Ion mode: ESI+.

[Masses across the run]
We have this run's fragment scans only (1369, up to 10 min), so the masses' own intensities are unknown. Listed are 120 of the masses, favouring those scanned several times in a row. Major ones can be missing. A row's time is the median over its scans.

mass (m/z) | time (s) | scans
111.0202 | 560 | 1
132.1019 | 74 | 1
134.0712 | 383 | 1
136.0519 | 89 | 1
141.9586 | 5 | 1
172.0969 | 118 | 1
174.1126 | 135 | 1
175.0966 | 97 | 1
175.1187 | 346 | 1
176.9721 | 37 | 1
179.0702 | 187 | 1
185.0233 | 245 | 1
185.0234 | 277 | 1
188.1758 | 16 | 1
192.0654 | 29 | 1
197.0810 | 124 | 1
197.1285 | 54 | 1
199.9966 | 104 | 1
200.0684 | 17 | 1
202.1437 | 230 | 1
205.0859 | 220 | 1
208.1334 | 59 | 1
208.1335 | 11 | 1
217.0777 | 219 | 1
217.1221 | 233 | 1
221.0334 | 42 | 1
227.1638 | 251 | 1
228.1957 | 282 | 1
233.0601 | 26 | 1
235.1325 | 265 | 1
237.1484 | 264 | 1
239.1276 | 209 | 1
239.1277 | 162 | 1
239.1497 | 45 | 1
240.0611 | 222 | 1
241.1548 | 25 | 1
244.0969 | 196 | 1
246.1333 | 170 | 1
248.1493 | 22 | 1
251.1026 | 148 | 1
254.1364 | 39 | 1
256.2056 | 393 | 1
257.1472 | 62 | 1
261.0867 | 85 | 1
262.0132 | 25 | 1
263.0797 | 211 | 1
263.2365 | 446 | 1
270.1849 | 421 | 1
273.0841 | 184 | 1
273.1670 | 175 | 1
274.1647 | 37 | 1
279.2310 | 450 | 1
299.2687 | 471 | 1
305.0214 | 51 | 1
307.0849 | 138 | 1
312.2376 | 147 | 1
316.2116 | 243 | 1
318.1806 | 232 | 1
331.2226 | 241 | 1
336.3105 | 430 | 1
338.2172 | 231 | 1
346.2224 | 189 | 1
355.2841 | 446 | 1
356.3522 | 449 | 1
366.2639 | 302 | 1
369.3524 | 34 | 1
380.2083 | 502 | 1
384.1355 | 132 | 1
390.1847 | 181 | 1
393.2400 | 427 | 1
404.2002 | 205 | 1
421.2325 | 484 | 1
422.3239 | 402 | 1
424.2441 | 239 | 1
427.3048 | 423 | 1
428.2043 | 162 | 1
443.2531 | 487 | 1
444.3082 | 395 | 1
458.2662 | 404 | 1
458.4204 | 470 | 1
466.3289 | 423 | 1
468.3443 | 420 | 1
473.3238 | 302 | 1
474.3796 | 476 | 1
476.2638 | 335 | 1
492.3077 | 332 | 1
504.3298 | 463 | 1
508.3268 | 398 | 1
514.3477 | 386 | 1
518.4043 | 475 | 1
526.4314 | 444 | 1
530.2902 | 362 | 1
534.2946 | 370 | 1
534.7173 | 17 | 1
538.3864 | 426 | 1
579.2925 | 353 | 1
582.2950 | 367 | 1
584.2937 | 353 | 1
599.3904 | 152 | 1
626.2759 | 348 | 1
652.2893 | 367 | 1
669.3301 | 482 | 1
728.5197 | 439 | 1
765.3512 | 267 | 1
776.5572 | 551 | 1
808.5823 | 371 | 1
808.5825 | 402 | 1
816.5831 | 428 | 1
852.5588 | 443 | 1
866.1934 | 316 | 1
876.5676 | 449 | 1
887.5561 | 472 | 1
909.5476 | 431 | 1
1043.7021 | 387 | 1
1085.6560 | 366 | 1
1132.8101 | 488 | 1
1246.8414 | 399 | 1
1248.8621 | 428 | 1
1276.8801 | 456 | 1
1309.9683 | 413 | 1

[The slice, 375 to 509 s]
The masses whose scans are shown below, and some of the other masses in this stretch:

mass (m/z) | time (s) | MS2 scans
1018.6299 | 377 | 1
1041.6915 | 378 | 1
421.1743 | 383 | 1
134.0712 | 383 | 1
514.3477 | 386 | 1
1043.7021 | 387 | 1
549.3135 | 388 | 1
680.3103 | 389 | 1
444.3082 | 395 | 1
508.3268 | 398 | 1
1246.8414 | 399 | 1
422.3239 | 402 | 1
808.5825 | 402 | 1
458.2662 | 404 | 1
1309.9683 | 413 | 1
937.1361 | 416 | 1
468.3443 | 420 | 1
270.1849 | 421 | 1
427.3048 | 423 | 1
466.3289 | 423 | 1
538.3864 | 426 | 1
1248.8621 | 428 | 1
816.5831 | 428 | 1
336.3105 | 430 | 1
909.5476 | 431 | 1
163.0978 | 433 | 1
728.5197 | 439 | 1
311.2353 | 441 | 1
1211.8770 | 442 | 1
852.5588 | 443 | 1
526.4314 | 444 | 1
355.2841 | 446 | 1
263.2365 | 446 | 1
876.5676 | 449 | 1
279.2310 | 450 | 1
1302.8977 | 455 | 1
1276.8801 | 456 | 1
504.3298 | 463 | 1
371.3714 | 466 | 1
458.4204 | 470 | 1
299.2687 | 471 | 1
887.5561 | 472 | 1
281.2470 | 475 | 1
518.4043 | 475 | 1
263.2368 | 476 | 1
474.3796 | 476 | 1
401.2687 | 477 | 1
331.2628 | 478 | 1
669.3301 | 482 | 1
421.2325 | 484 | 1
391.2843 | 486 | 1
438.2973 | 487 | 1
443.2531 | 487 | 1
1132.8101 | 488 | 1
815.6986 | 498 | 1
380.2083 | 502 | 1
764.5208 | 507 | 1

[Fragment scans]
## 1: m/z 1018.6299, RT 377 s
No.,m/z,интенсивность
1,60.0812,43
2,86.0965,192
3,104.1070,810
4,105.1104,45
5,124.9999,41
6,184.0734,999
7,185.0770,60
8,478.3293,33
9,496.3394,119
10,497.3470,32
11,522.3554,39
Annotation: Fragments with one fitting formula: 104.1070 C5H14NO+, 86.0965 C5H12N+. Commonly read as 104.1070 (choline), though other structures fit.

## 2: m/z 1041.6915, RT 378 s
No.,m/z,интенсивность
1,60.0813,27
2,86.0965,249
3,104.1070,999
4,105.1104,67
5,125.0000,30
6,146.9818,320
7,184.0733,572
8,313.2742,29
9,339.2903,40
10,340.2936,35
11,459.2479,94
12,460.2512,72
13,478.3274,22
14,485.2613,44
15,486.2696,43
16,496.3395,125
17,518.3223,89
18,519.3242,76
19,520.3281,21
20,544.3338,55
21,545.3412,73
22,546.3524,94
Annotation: Fragments with one fitting formula: 104.1070 C5H14NO+, 86.0965 C5H12N+. Commonly read as 104.1070 (choline), though other structures fit.

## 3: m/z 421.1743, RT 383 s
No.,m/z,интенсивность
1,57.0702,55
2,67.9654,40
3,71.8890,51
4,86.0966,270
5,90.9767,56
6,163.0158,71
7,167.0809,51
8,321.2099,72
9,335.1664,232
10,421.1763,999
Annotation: Fragments with one fitting formula: 86.0966 C5H12N+, 57.0702 C4H9+. Commonly read as 86.0966 (leucine or isoleucine immonium), though other structures fit.

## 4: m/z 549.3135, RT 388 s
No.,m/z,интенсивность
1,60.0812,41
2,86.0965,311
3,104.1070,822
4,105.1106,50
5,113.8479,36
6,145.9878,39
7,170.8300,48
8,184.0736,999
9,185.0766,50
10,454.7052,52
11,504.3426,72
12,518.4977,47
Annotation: Fragments with one fitting formula: 104.1070 C5H14NO+, 86.0965 C5H12N+. Commonly read as 104.1070 (choline), though other structures fit.

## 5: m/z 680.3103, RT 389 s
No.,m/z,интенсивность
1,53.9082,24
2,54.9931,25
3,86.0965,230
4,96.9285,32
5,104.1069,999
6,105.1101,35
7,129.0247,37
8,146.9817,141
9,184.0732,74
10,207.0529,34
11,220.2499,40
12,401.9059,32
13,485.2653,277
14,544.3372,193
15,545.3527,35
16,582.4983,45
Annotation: Fragments with one fitting formula: 104.1069 C5H14NO+, 86.0965 C5H12N+. Commonly read as 104.1069 (choline), though other structures fit.

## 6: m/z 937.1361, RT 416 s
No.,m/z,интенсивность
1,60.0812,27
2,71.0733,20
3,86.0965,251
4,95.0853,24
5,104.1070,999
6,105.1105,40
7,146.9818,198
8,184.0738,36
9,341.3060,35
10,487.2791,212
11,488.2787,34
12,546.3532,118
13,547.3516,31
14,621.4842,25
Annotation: Fragments with one fitting formula: 104.1070 C5H14NO+, 86.0965 C5H12N+. Commonly read as 104.1070 (choline), though other structures fit.

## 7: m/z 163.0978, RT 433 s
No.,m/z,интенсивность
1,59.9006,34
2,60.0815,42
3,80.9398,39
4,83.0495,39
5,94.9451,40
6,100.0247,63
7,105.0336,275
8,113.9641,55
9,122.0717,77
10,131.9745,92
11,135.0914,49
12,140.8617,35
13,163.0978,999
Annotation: Ion formula probably C8H11N4+. A better scan would help confirm this.

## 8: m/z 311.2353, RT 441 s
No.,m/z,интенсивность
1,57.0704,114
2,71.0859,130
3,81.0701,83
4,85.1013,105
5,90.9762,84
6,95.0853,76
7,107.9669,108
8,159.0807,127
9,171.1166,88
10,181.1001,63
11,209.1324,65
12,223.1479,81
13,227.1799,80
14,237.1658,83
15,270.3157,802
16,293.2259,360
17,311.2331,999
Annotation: Losses from the precursor: H2O to 293.2259. Fragments with one fitting formula: 171.1166 C13H15+, 95.0853 C7H11+, 85.1013 C6H13+, 81.0701 C6H9+, 71.0859 C5H11+, 57.0704 C4H9+.

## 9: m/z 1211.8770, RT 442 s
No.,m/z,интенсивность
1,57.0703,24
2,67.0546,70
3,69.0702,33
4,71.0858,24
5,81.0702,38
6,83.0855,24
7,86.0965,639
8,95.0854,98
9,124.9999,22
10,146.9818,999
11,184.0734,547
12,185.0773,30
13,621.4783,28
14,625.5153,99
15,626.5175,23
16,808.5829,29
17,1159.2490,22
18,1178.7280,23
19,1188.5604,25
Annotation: Fragments with one fitting formula: 95.0854 C7H11+, 86.0965 C5H12N+, 67.0546 C5H7+.

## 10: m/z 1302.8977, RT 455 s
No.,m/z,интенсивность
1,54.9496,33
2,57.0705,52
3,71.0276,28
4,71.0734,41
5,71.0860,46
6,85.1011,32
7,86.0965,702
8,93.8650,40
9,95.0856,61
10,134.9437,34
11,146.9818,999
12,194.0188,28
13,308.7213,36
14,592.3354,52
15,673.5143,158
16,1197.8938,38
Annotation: Fragments with one fitting formula: 95.0856 C7H11+, 86.0965 C5H12N+, 57.0705 C4H9+. Commonly read as 86.0965 (leucine or isoleucine immonium), though other structures fit.

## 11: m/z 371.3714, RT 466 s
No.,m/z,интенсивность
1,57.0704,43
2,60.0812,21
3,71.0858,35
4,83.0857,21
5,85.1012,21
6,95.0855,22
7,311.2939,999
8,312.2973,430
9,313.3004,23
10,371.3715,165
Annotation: [M]+ of C23H48NO2; a weak lead is Choline stearate, CCCCCCCCCCCCCCCCCC(=O)OCC[N+](C)(C)C or something close to it. What was isolated is the M+1 isotope of that ion.

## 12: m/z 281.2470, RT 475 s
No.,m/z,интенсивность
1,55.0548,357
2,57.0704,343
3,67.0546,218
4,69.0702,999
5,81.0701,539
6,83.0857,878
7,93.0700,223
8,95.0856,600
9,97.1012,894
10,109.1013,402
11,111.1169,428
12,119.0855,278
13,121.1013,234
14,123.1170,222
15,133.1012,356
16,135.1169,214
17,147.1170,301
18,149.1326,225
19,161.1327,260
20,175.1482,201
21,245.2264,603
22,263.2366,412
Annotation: Composition C18H33O2+; not identified further. Likely class: Fatty Acyls.
Annotated peaks:
- 263.2366 C18H31O+ (loss of H2O)
- 245.2264 C18H29+ (loss of 2 H2O)
- 149.1326 C11H17+
- 147.1170 C11H15+
- 135.1169 C10H15+
- 133.1012 C10H13+
- 123.1170 C9H15+
- 121.1013 C9H13+
- 119.0855 C9H11+
- 111.1169 C8H15+
- 109.1013 C8H13+
- 97.1012 C7H13+
- 95.0856 C7H11+
- 93.0700 C7H9+
- 83.0857 C6H11+
- 81.0701 C6H9+
- 69.0702 C5H9+
- 67.0546 C5H7+
- 57.0704 C4H9+
- 55.0548 C4H7+

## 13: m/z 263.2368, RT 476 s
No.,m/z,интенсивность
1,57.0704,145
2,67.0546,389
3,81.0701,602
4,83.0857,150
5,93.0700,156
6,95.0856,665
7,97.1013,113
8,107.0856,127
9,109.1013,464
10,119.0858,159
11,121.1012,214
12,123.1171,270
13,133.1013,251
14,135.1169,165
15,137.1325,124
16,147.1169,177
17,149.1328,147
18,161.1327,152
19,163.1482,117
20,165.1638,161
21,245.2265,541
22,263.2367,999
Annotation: Composition C18H31O+; not identified further.
Annotated peaks:
- 263.2367 precursor
- 245.2265 C18H29+ (loss of H2O)
- 165.1638 C12H21+ (loss of C6H10O)
- 163.1482 C12H19+
- 161.1327 C12H17+
- 149.1328 C11H17+
- 147.1169 C11H15+
- 137.1325 C10H17+
- 135.1169 C10H15+
- 133.1013 C10H13+
- 123.1171 C9H15+
- 121.1012 C9H13+
- 119.0858 C9H11+
- 109.1013 C8H13+
- 107.0856 C8H11+
- 97.1013 C7H13+
- 95.0856 C7H11+
- 93.0700 C7H9+
- 83.0857 C6H11+
- 81.0701 C6H9+
- 67.0546 C5H7+
- 57.0704 C4H9+

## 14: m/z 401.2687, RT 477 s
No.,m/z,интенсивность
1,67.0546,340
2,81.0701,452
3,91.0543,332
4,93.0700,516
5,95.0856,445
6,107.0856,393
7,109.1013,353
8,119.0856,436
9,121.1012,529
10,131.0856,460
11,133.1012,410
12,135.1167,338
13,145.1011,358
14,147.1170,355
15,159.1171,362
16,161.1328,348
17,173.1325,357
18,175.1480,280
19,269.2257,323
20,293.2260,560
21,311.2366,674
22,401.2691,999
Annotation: Composition C25H37O4+; not identified further.
Annotated peaks:
- 401.2691 precursor
- 311.2366 C22H31O+ (loss of C3H6O3)
- 293.2260 C22H29+
- 269.2257 C20H29+
- 175.1480 C13H19+
- 173.1325 C13H17+
- 161.1328 C12H17+
- 159.1171 C12H15+
- 147.1170 C11H15+
- 145.1011 C11H13+
- 135.1167 C10H15+
- 133.1012 C10H13+
- 131.0856 C10H11+
- 121.1012 C9H13+
- 119.0856 C9H11+
- 109.1013 C8H13+
- 107.0856 C8H11+
- 95.0856 C7H11+
- 93.0700 C7H9+
- 91.0543 C7H7+
- 81.0701 C6H9+
- 67.0546 C5H7+

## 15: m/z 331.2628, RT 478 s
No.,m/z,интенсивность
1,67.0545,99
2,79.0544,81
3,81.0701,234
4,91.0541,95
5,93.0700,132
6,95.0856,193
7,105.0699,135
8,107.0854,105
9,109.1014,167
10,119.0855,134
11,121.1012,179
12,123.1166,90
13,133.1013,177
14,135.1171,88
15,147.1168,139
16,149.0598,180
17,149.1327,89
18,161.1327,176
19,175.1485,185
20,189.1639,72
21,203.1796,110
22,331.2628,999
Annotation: Composition C22H35O2+; not identified further.
Annotated peaks:
- 331.2628 precursor
- 203.1796 C15H23+
- 189.1639 C14H21+
- 175.1485 C13H19+
- 161.1327 C12H17+
- 149.1327 C11H17+
- 149.0598 C9H9O2+
- 147.1168 C11H15+
- 135.1171 C10H15+
- 133.1013 C10H13+
- 123.1166 C9H15+
- 121.1012 C9H13+
- 119.0855 C9H11+
- 109.1014 C8H13+
- 107.0854 C8H11+
- 105.0699 C8H9+
- 95.0856 C7H11+
- 93.0700 C7H9+
- 91.0541 C7H7+
- 81.0701 C6H9+
- 79.0544 C6H7+
- 67.0545 C5H7+

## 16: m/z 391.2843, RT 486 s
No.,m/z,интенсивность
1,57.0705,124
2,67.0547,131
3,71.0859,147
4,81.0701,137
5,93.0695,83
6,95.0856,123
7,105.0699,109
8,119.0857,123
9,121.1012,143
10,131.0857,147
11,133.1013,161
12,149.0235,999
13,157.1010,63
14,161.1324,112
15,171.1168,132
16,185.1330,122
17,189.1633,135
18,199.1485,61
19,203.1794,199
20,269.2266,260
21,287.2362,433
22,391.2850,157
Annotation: Composition C24H39O4+; not identified further.
Annotated peaks:
- 391.2850 precursor
- 287.2362 C20H31O+
- 269.2266 C20H29+
- 203.1794 C15H23+
- 199.1485 C15H19+
- 189.1633 C14H21+
- 185.1330 C14H17+
- 171.1168 C13H15+
- 161.1324 C12H17+
- 157.1010 C12H13+
- 149.0235 C8H5O3+
- 133.1013 C10H13+
- 131.0857 C10H11+
- 121.1012 C9H13+
- 119.0857 C9H11+
- 105.0699 C8H9+
- 95.0856 C7H11+
- 93.0695 C7H9+
- 81.0701 C6H9+
- 71.0859 C5H11+
- 67.0547 C5H7+
- 57.0705 C4H9+

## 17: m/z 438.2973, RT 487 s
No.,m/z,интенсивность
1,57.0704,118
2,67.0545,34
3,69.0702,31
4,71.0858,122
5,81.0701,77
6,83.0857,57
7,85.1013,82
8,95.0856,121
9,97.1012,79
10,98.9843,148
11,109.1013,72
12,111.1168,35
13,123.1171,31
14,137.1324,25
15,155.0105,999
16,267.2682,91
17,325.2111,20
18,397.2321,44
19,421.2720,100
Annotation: Composition C21H45NO6P+; not identified further.
Ranked candidates for C21H41O6P [M+NH4]+:
- 45% CPA(18:0/0:0), CCCCCCCCCCCCCCCCCC(=O)OCC1COP(=O)(O)O1
- 3% CCCCCCCC=CCCCCCCCCC1OCC(COP(=O)(O)O)O1
- 52% something else
Annotated peaks:
- 421.2720 C21H42O6P+ (loss of NH3)
- 267.2682 C18H35O+
- 155.0105 C3H8O5P+
- 109.1013 C8H13+
- 98.9843 H4O4P+
- 97.1012 C7H13+
- 95.0856 C7H11+
- 85.1013 C6H13+
- 83.0857 C6H11+
- 81.0701 C6H9+
- 71.0858 C5H11+
- 57.0704 C4H9+

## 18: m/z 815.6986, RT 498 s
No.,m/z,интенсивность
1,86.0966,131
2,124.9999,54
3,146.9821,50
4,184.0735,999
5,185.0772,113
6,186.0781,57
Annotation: Lipid SM 42:1;O2 (C47H95N2O6P, [M+H]+); chains and positions are not fixed.
Annotated peaks:
- 184.0735 C5H15NO4P+
- 124.9999 C2H6O4P+
- 86.0966 C5H12N+

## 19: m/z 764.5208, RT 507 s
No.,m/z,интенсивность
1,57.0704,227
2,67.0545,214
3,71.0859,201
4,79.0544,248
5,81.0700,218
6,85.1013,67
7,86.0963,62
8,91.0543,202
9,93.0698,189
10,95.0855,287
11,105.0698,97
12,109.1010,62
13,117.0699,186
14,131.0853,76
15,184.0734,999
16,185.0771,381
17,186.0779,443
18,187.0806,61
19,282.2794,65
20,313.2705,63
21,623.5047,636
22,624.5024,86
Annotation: Composition C43H75NO8P+; not identified further. Likely class: Glycerophospholipids.
Annotated peaks:
- 623.5047 C41H67O4+
- 282.2794 C18H36NO+
- 184.0734 C5H15NO4P+
- 131.0853 C10H11+
- 117.0699 C9H9+
- 109.1010 C8H13+
- 105.0698 C8H9+
- 95.0855 C7H11+
- 93.0698 C7H9+
- 91.0543 C7H7+
- 86.0963 C5H12N+
- 85.1013 C6H13+
- 81.0700 C6H9+
- 79.0544 C6H7+
- 71.0859 C5H11+
- 67.0545 C5H7+
- 57.0704 C4H9+

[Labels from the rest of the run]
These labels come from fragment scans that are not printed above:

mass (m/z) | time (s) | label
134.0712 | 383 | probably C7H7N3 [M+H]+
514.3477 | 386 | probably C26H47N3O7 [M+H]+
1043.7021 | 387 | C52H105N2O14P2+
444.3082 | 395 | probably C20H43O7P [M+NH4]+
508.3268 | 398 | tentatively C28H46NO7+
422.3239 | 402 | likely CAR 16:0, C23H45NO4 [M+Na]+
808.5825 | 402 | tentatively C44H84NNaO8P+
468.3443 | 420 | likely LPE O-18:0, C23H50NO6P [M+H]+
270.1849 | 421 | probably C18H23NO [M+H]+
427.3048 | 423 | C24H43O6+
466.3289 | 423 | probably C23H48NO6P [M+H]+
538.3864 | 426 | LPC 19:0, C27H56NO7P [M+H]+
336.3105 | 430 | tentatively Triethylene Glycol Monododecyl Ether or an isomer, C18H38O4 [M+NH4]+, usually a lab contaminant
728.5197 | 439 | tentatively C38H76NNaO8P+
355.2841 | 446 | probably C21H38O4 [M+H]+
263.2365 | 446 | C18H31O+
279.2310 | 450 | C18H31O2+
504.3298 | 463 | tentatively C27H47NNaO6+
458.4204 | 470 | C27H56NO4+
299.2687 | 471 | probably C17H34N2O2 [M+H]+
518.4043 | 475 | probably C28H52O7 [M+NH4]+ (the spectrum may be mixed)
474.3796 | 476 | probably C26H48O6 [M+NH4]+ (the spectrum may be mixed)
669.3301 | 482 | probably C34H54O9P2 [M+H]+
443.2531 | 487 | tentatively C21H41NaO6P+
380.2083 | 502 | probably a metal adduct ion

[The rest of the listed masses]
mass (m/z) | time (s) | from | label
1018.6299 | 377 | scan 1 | no label
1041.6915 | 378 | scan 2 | no label
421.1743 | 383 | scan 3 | no label
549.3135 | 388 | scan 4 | no label
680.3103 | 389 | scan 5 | no label
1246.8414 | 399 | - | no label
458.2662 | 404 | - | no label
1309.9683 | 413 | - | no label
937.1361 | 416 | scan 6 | no label
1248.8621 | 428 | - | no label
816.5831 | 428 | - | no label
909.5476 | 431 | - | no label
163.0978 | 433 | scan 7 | tentatively C8H11N4+
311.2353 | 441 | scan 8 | no label
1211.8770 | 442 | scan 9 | no label
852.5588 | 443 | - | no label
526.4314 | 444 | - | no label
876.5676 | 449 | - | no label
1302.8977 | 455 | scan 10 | no label
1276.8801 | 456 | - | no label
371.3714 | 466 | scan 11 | perhaps an isotope peak of C23H48NO2+
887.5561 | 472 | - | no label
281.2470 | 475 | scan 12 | C18H33O2+
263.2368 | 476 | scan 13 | C18H31O+
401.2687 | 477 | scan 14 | C25H37O4+
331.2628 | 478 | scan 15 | C22H35O2+
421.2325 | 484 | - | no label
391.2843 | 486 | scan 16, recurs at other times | C24H39O4+ (perhaps background, or a peak's tail)
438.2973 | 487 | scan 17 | C21H45NO6P+
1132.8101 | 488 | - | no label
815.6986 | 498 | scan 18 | SM 42:1;O2, C47H95N2O6P [M+H]+
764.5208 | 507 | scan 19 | C43H75NO8P+